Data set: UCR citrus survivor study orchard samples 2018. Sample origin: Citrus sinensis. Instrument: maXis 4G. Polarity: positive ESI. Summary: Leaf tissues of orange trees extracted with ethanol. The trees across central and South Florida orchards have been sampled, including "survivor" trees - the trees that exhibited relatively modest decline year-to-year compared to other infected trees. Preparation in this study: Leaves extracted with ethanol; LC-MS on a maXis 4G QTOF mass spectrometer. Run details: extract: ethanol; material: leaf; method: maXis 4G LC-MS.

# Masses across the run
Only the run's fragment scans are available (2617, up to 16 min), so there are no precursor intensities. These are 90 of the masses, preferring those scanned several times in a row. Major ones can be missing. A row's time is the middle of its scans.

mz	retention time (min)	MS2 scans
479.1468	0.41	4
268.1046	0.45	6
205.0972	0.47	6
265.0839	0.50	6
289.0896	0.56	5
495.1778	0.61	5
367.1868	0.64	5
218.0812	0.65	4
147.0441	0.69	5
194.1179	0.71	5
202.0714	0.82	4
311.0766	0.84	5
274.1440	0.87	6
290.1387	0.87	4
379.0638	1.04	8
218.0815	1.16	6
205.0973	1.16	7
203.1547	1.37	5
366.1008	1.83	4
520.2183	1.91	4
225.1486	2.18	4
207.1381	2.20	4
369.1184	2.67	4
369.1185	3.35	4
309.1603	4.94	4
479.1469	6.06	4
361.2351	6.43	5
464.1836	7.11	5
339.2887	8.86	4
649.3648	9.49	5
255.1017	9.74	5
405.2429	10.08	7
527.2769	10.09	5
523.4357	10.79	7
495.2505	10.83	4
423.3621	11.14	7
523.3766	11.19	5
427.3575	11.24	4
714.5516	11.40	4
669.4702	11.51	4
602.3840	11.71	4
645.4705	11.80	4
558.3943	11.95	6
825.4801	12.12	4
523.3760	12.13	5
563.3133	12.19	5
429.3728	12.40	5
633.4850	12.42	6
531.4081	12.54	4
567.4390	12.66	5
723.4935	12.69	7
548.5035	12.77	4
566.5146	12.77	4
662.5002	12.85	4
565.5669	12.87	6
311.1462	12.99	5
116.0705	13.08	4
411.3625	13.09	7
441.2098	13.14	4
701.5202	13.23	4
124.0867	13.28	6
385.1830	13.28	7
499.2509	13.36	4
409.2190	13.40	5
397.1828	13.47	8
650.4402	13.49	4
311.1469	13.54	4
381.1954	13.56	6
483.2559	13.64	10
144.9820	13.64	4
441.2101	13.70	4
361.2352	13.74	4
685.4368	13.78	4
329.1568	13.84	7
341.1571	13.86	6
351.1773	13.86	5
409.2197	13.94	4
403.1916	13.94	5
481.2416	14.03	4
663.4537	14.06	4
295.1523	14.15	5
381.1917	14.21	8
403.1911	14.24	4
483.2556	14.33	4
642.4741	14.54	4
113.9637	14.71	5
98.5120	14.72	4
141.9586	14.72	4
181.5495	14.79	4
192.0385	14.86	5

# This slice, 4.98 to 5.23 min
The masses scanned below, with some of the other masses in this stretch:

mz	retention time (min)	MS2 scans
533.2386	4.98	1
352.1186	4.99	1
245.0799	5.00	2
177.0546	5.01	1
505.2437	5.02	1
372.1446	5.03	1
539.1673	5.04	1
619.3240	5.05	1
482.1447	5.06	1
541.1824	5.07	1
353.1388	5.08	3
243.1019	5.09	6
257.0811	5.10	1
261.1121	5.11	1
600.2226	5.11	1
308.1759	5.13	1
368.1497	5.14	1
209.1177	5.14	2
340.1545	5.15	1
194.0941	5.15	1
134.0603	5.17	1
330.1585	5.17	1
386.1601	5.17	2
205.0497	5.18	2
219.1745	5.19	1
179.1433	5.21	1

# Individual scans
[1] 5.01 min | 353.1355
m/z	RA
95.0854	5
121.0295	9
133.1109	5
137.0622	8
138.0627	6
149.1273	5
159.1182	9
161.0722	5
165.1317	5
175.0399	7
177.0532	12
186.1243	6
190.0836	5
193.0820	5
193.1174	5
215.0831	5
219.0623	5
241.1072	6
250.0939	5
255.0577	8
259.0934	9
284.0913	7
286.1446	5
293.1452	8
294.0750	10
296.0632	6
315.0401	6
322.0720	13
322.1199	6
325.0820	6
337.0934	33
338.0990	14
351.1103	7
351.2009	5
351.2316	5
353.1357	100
Ion formula probably C19H22NaO5+. This scan alone may not settle the call.

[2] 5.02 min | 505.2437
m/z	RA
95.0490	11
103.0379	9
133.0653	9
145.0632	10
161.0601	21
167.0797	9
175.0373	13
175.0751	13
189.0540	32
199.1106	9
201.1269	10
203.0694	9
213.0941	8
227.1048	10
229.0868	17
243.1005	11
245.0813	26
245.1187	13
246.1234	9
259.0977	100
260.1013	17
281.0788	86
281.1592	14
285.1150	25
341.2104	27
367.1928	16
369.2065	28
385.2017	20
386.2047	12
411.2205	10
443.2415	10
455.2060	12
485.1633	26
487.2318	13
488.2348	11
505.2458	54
Composition C27H37O9+; not identified further.
Peak assignments: 95.0490 = C6H7O+; 103.0379 = C4H7O3+; 133.0653 = C9H9O+; 161.0601 = C10H9O2+; 175.0751 = C11H11O2+; 189.0540 = C11H9O3+; 199.1106 = C14H15O+; 201.1269 = C14H17O+; 203.0694 = C12H11O3+; 229.0868 = C14H13O3+; 243.1005 = C15H15O3+; 245.0813 = C14H13O4+; 245.1187 = C15H17O3+; 259.0977 = C15H15O4+; 281.1592 = C12H25O7+; 341.2104 = C22H29O3+; 369.2065 = C23H29O4+; 385.2017 = C23H29O5+; 443.2415 = C26H35O6+ loss of CH2O3; 455.2060 = C26H31O7+; 487.2318 = C27H35O8+ loss of H2O; 505.2458 = C27H37O9+ precursor

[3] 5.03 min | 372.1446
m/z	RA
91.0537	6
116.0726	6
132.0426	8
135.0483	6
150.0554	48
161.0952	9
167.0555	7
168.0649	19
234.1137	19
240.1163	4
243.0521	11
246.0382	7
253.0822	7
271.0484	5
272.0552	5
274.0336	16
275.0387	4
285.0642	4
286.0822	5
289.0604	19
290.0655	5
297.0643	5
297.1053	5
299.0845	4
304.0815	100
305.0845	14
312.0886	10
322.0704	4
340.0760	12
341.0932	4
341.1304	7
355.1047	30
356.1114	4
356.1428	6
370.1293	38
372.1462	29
Ion formula probably C20H22NO6+.
Peak assignments: 91.0537 = C7H7+; 150.0554 = C8H8NO2+; 161.0952 = C11H13O+; 167.0555 = C5H11O6+; 168.0649 = C8H10NO3+; 234.1137 = C13H16NO3+; 243.0521 = C13H9NO4+•; 246.0382 = C12H8NO5+; 272.0552 = C14H10NO5+; 274.0336 = C13H8NO6+ loss of C7H14; 304.0815 = C15H14NO6+ loss of C5H8; 356.1114 = C19H18NO6+ loss of CH4; 372.1462 = C20H22NO6+ precursor

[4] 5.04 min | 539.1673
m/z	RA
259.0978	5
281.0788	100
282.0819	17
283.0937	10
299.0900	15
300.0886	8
Composition C30H28NaO8+; not identified further.
Peak assignments: 259.0978 = C15H15O4+; 283.0937 = C15H16NaO4+

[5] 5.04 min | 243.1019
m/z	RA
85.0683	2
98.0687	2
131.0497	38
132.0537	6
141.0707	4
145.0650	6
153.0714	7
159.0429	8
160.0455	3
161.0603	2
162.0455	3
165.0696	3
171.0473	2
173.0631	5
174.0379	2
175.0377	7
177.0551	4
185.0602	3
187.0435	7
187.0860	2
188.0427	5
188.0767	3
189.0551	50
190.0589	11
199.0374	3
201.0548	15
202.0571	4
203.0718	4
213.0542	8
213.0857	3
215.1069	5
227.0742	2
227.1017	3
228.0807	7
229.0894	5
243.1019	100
Composition C15H15O3+; not identified further.
Peak assignments: 131.0497 = C9H7O+; 141.0707 = C11H9+; 145.0650 = C10H9O+ loss of C5H6O2; 159.0429 = C10H7O2+ loss of C5H8O; 161.0603 = C10H9O2+ loss of C5H6O; 165.0696 = C13H9+ loss of C2H6O3; 175.0377 = C10H7O3+ loss of C5H8; 177.0551 = C10H9O3+ loss of C5H6; 185.0602 = C12H9O2+ loss of C3H6O; 189.0551 = C11H9O3+ loss of C4H6; 201.0548 = C12H9O3+ loss of C3H6; 213.0542 = C13H9O3+ loss of C2H6; 215.1069 = C14H15O2+ loss of CO; 243.1019 = C15H15O3+ precursor

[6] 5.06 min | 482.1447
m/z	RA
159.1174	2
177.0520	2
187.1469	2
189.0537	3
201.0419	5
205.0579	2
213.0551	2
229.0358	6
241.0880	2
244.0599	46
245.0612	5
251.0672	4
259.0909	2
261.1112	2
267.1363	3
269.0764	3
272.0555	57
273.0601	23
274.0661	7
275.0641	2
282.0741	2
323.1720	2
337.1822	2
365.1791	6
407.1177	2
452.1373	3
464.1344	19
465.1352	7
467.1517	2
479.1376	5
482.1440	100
Ion C25H24NO9+, likely [M+H]+ of C25H23NO9; structure open.
Peak assignments: 189.0537 = C11H9O3+; 229.0358 = C12H7NO4+•; 244.0599 = C13H10NO4+; 261.1112 = C15H17O4+; 267.1363 = C18H19O2+; 272.0555 = C14H10NO5+; 464.1344 = C25H22NO8+ loss of H2O

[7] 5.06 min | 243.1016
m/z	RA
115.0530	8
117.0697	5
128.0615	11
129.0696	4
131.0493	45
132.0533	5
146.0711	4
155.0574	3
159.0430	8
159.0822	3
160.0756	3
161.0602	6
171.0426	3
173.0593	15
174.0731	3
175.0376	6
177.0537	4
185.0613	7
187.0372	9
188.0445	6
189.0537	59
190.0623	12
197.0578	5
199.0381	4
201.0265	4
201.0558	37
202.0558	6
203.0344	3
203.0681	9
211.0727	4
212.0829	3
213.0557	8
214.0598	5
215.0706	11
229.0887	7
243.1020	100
Composition C15H15O3+; not identified further. Class: Coumarins and derivatives.
Peak assignments: 117.0697 = C9H9+; 128.0615 = C10H8+•; 129.0696 = C10H9+; 131.0493 = C9H7O+; 159.0430 = C10H7O2+ loss of C5H8O; 161.0602 = C10H9O2+ loss of C5H6O; 173.0593 = C11H9O2+ loss of C4H6O; 177.0537 = C10H9O3+ loss of C5H6; 189.0537 = C11H9O3+ loss of C4H6; 190.0623 = C11H10O3+•; 199.0381 = C12H7O3+ loss of C3H8; 213.0557 = C13H9O3+ loss of C2H6; 215.0706 = C13H11O3+ loss of C2H4; 243.1020 = C15H15O3+ precursor

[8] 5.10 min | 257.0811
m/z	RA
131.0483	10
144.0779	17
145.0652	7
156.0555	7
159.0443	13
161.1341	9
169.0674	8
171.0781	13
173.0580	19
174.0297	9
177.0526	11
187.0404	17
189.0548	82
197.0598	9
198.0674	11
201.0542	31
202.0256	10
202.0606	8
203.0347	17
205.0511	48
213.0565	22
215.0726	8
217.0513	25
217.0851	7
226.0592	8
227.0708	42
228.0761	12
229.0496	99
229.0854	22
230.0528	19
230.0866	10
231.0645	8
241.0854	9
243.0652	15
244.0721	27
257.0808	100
Composition C15H13O4+; not identified further.
Peak assignments: 131.0483 = C9H7O+; 145.0652 = C10H9O+; 159.0443 = C10H7O2+ loss of C5H6O2; 189.0548 = C11H9O3+ loss of C4H4O; 197.0598 = C13H9O2+ loss of C2H4O2; 198.0674 = C13H10O2+•; 201.0542 = C12H9O3+ loss of C3H4O; 202.0256 = C11H6O4+•; 203.0347 = C11H7O4+ loss of C4H6; 227.0708 = C14H11O3+ loss of CH2O; 229.0496 = C13H9O4+ loss of C2H4; 229.0854 = C14H13O3+ loss of CO; 231.0645 = C13H11O4+ loss of C2H2; 243.0652 = C14H11O4+ loss of CH2; 244.0721 = C14H12O4+•; 257.0808 = C15H13O4+ precursor

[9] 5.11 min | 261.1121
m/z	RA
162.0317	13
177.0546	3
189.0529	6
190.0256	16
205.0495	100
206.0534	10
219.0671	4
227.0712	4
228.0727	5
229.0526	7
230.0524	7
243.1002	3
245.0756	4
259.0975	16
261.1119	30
Ion C15H17O4+, likely [M+H]+ of C15H16O4; structure open.
Peak assignments: 162.0317 = C9H6O3+•; 190.0256 = C10H6O4+•; 205.0495 = C11H9O4+ loss of C4H8; 227.0712 = C14H11O3+; 261.1119 = C15H17O4+ precursor

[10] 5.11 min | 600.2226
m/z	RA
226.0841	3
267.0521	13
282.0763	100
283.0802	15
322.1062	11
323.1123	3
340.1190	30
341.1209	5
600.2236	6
Ion C34H34NO9+, likely [M+H]+ of C34H33NO9; structure open.
Peak assignments: 267.0521 = C15H9NO4+•; 282.0763 = C16H12NO4+; 322.1062 = C19H16NO4+; 340.1190 = C19H18NO5+; 600.2236 = C34H34NO9+ precursor

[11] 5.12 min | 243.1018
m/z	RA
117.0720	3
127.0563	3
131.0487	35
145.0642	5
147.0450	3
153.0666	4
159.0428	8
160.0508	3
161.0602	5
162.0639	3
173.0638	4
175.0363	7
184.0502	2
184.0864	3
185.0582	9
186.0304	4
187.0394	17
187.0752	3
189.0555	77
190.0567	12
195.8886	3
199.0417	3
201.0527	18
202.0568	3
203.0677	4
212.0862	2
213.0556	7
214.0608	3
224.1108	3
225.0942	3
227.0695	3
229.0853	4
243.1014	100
Composition C15H15O3+; not identified further.
Peak assignments: 131.0487 = C9H7O+; 145.0642 = C10H9O+ loss of C5H6O2; 147.0450 = C9H7O2+ loss of C6H8O; 161.0602 = C10H9O2+ loss of C5H6O; 187.0394 = C11H7O3+ loss of C4H8; 189.0555 = C11H9O3+ loss of C4H6; 213.0556 = C13H9O3+ loss of C2H6; 227.0695 = C14H11O3+ loss of CH4; 229.0853 = C14H13O3+ loss of CH2; 243.1014 = C15H15O3+ precursor

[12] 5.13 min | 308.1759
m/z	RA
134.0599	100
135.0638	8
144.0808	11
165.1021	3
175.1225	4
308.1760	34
[M+H]+ of C19H21N3O, probably Evodiamide, CNc1ccccc1C(=O)N(C)CCc1c[nH]c2ccccc12.
Candidates for C19H21N3O [M+H]+, with the chance of each: 74% Evodiamide, CNc1ccccc1C(=O)N(C)CCc1c[nH]c2ccccc12; 26% none of these
Peak assignments: 134.0599 = C8H8NO+ from *C(=O)c1ccccc1NC; 144.0808 = C10H10N+ from *CCc1c[nH]c2ccccc12; 308.1760 = C19H22N3O+ precursor

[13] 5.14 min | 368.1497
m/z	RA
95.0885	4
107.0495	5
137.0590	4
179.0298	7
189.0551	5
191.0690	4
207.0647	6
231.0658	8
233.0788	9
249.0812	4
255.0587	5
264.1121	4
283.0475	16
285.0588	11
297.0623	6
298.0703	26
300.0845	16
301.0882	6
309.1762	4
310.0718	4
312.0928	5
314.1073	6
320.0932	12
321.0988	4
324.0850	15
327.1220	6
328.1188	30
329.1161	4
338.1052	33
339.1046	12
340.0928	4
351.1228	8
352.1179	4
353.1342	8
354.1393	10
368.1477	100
Ion C21H22NO5+, likely [M+H]+ of C21H21NO5; structure open.
Peak assignments: 107.0495 = C7H7O+; 137.0590 = C8H9O2+; 189.0551 = C11H9O3+; 191.0690 = C11H11O3+; 207.0647 = C11H11O4+; 231.0658 = C13H11O4+; 283.0475 = C15H9NO5+•; 297.0623 = C16H11NO5+•; 298.0703 = C16H12NO5+ loss of C5H10; 300.0845 = C16H14NO5+ loss of C5H8; 310.0718 = C17H12NO5+ loss of C4H10; 320.0932 = C19H14NO4+; 324.0850 = C18H14NO5+ loss of C3H8; 327.1220 = C19H19O5+ loss of C2H3N; 328.1188 = C18H18NO5+ loss of C3H4; 351.1228 = C21H19O5+ loss of NH3; 352.1179 = C20H18NO5+ loss of CH4; 368.1477 = C21H22NO5+ precursor

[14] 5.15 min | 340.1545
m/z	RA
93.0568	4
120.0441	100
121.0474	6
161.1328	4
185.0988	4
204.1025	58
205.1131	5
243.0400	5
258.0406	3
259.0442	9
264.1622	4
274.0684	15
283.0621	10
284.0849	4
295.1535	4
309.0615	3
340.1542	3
Ion C20H22NO4+, likely [M+H]+ of C20H21NO4; structure open.
Peak assignments: 120.0441 = C7H6NO+; 161.1328 = C12H17+; 204.1025 = C12H14NO2+; 340.1542 = C20H22NO4+ precursor

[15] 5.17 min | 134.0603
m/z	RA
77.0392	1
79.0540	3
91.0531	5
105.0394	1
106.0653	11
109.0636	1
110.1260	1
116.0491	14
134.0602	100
Composition C8H8NO+; not identified further. Possibly formed in the source.
Peak assignments: 77.0392 = C6H5+ loss of C2H3NO; 79.0540 = C6H7+ loss of C2HNO; 91.0531 = C7H7+ loss of HNCO; 106.0653 = C7H8N+ loss of CO; 116.0491 = C8H6N+ loss of H2O; 134.0602 = C8H8NO+ precursor

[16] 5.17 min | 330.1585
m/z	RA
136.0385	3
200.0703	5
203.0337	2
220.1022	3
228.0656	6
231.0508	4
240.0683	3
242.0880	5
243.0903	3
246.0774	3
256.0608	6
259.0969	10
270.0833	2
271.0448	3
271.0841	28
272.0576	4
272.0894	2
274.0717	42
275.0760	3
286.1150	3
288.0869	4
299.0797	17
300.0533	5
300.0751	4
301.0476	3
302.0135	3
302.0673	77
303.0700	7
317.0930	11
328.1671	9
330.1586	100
Elutes with scan 12, and the two masses fit one molecule, C19H21N3O, as [M+H]+ there and [M+Na]+ here. That would make the ion C19H21N3NaO+.

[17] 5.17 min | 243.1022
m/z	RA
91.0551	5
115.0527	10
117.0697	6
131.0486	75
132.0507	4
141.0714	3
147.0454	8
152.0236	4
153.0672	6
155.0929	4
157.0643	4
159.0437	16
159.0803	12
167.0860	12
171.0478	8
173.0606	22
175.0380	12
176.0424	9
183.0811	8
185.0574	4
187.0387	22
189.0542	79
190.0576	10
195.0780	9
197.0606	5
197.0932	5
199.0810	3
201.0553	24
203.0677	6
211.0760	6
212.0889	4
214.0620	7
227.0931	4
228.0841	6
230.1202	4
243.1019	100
Composition C15H15O3+; not identified further. Class: Coumarins and derivatives.
Peak assignments: 91.0551 = C7H7+; 117.0697 = C9H9+; 131.0486 = C9H7O+; 157.0643 = C11H9O+ loss of C4H6O2; 159.0437 = C10H7O2+ loss of C5H8O; 159.0803 = C11H11O+ loss of C4H4O2; 167.0860 = C13H11+ loss of C2H4O3; 173.0606 = C11H9O2+ loss of C4H6O; 175.0380 = C10H7O3+ loss of C5H8; 183.0811 = C13H11O+ loss of C2H4O2; 187.0387 = C11H7O3+ loss of C4H8; 189.0542 = C11H9O3+ loss of C4H6; 197.0606 = C13H9O2+ loss of C2H6O; 201.0553 = C12H9O3+ loss of C3H6; 211.0760 = C14H11O2+ loss of CH4O; 243.1019 = C15H15O3+ precursor

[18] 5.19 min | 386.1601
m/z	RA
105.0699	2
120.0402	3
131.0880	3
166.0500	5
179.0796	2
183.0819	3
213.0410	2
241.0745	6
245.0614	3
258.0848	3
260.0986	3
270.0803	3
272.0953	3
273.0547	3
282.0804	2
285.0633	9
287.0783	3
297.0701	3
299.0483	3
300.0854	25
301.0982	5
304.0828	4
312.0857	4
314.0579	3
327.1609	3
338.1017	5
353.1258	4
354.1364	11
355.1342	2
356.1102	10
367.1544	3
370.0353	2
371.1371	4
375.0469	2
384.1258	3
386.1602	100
Ion C21H24NO6+, likely [M+H]+ of C21H23NO6; structure open. This scan alone may not settle the call.
Candidates for C21H23NO6 [M+H]+, with the chance of each: 11% C=C(C)C(O)Cc1c(OC)cc(O)c2c(=O)c3ccc(O)c(OC)c3n(C)c12; 89% none of these
Peak assignments: 105.0699 = C8H9+; 166.0500 = C8H8NO3+; 241.0745 = C14H11NO3+•; 285.0633 = C15H11NO5+•; 287.0783 = C15H13NO5+•; 300.0854 = C16H14NO5+ loss of C5H10O; 304.0828 = C15H14NO6+ loss of C6H10; 312.0857 = C17H14NO5+ loss of C4H10O; 327.1609 = C20H23O4+ loss of CHNO2; 338.1017 = C19H16NO5+; 353.1258 = C20H19NO5+•; 356.1102 = C19H18NO6+ loss of C2H6; 371.1371 = C20H21NO6+•; 386.1602 = C21H24NO6+ precursor

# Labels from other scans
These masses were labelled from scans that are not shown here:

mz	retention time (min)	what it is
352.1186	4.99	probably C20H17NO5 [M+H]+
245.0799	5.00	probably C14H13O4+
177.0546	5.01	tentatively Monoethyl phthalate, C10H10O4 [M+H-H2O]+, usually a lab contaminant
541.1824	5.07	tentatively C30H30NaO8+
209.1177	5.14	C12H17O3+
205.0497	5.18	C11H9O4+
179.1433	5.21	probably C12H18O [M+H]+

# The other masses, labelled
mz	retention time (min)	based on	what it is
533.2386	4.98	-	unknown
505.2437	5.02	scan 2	C27H37O9+
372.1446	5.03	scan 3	tentatively C20H22NO6+
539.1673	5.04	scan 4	C30H28NaO8+
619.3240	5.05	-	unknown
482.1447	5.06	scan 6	probably C25H23NO9 [M+H]+
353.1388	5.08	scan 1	tentatively C19H22NaO5+
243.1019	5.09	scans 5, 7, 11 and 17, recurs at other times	C15H15O3+ (perhaps background, or a peak's tail)
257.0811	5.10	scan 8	C15H13O4+
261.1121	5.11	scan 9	probably C15H16O4 [M+H]+
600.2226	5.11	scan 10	probably C34H33NO9 [M+H]+
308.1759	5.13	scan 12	likely Evodiamide, C19H21N3O [M+H]+
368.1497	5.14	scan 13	probably C21H21NO5 [M+H]+
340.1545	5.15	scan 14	probably C20H21NO4 [M+H]+
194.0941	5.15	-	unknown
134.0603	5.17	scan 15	C8H8NO+
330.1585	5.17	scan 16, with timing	probably [M+Na]+ of the molecule that gives 308.1759 (likely Evodiamide)
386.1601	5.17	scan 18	probably C21H23NO6 [M+H]+
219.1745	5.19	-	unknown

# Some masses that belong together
- At 5.13 min, 2 masses probably come from one molecule, likely Evodiamide (C19H21N3O): 308.1759 [M+H]+ and 330.1585 [M+Na]+.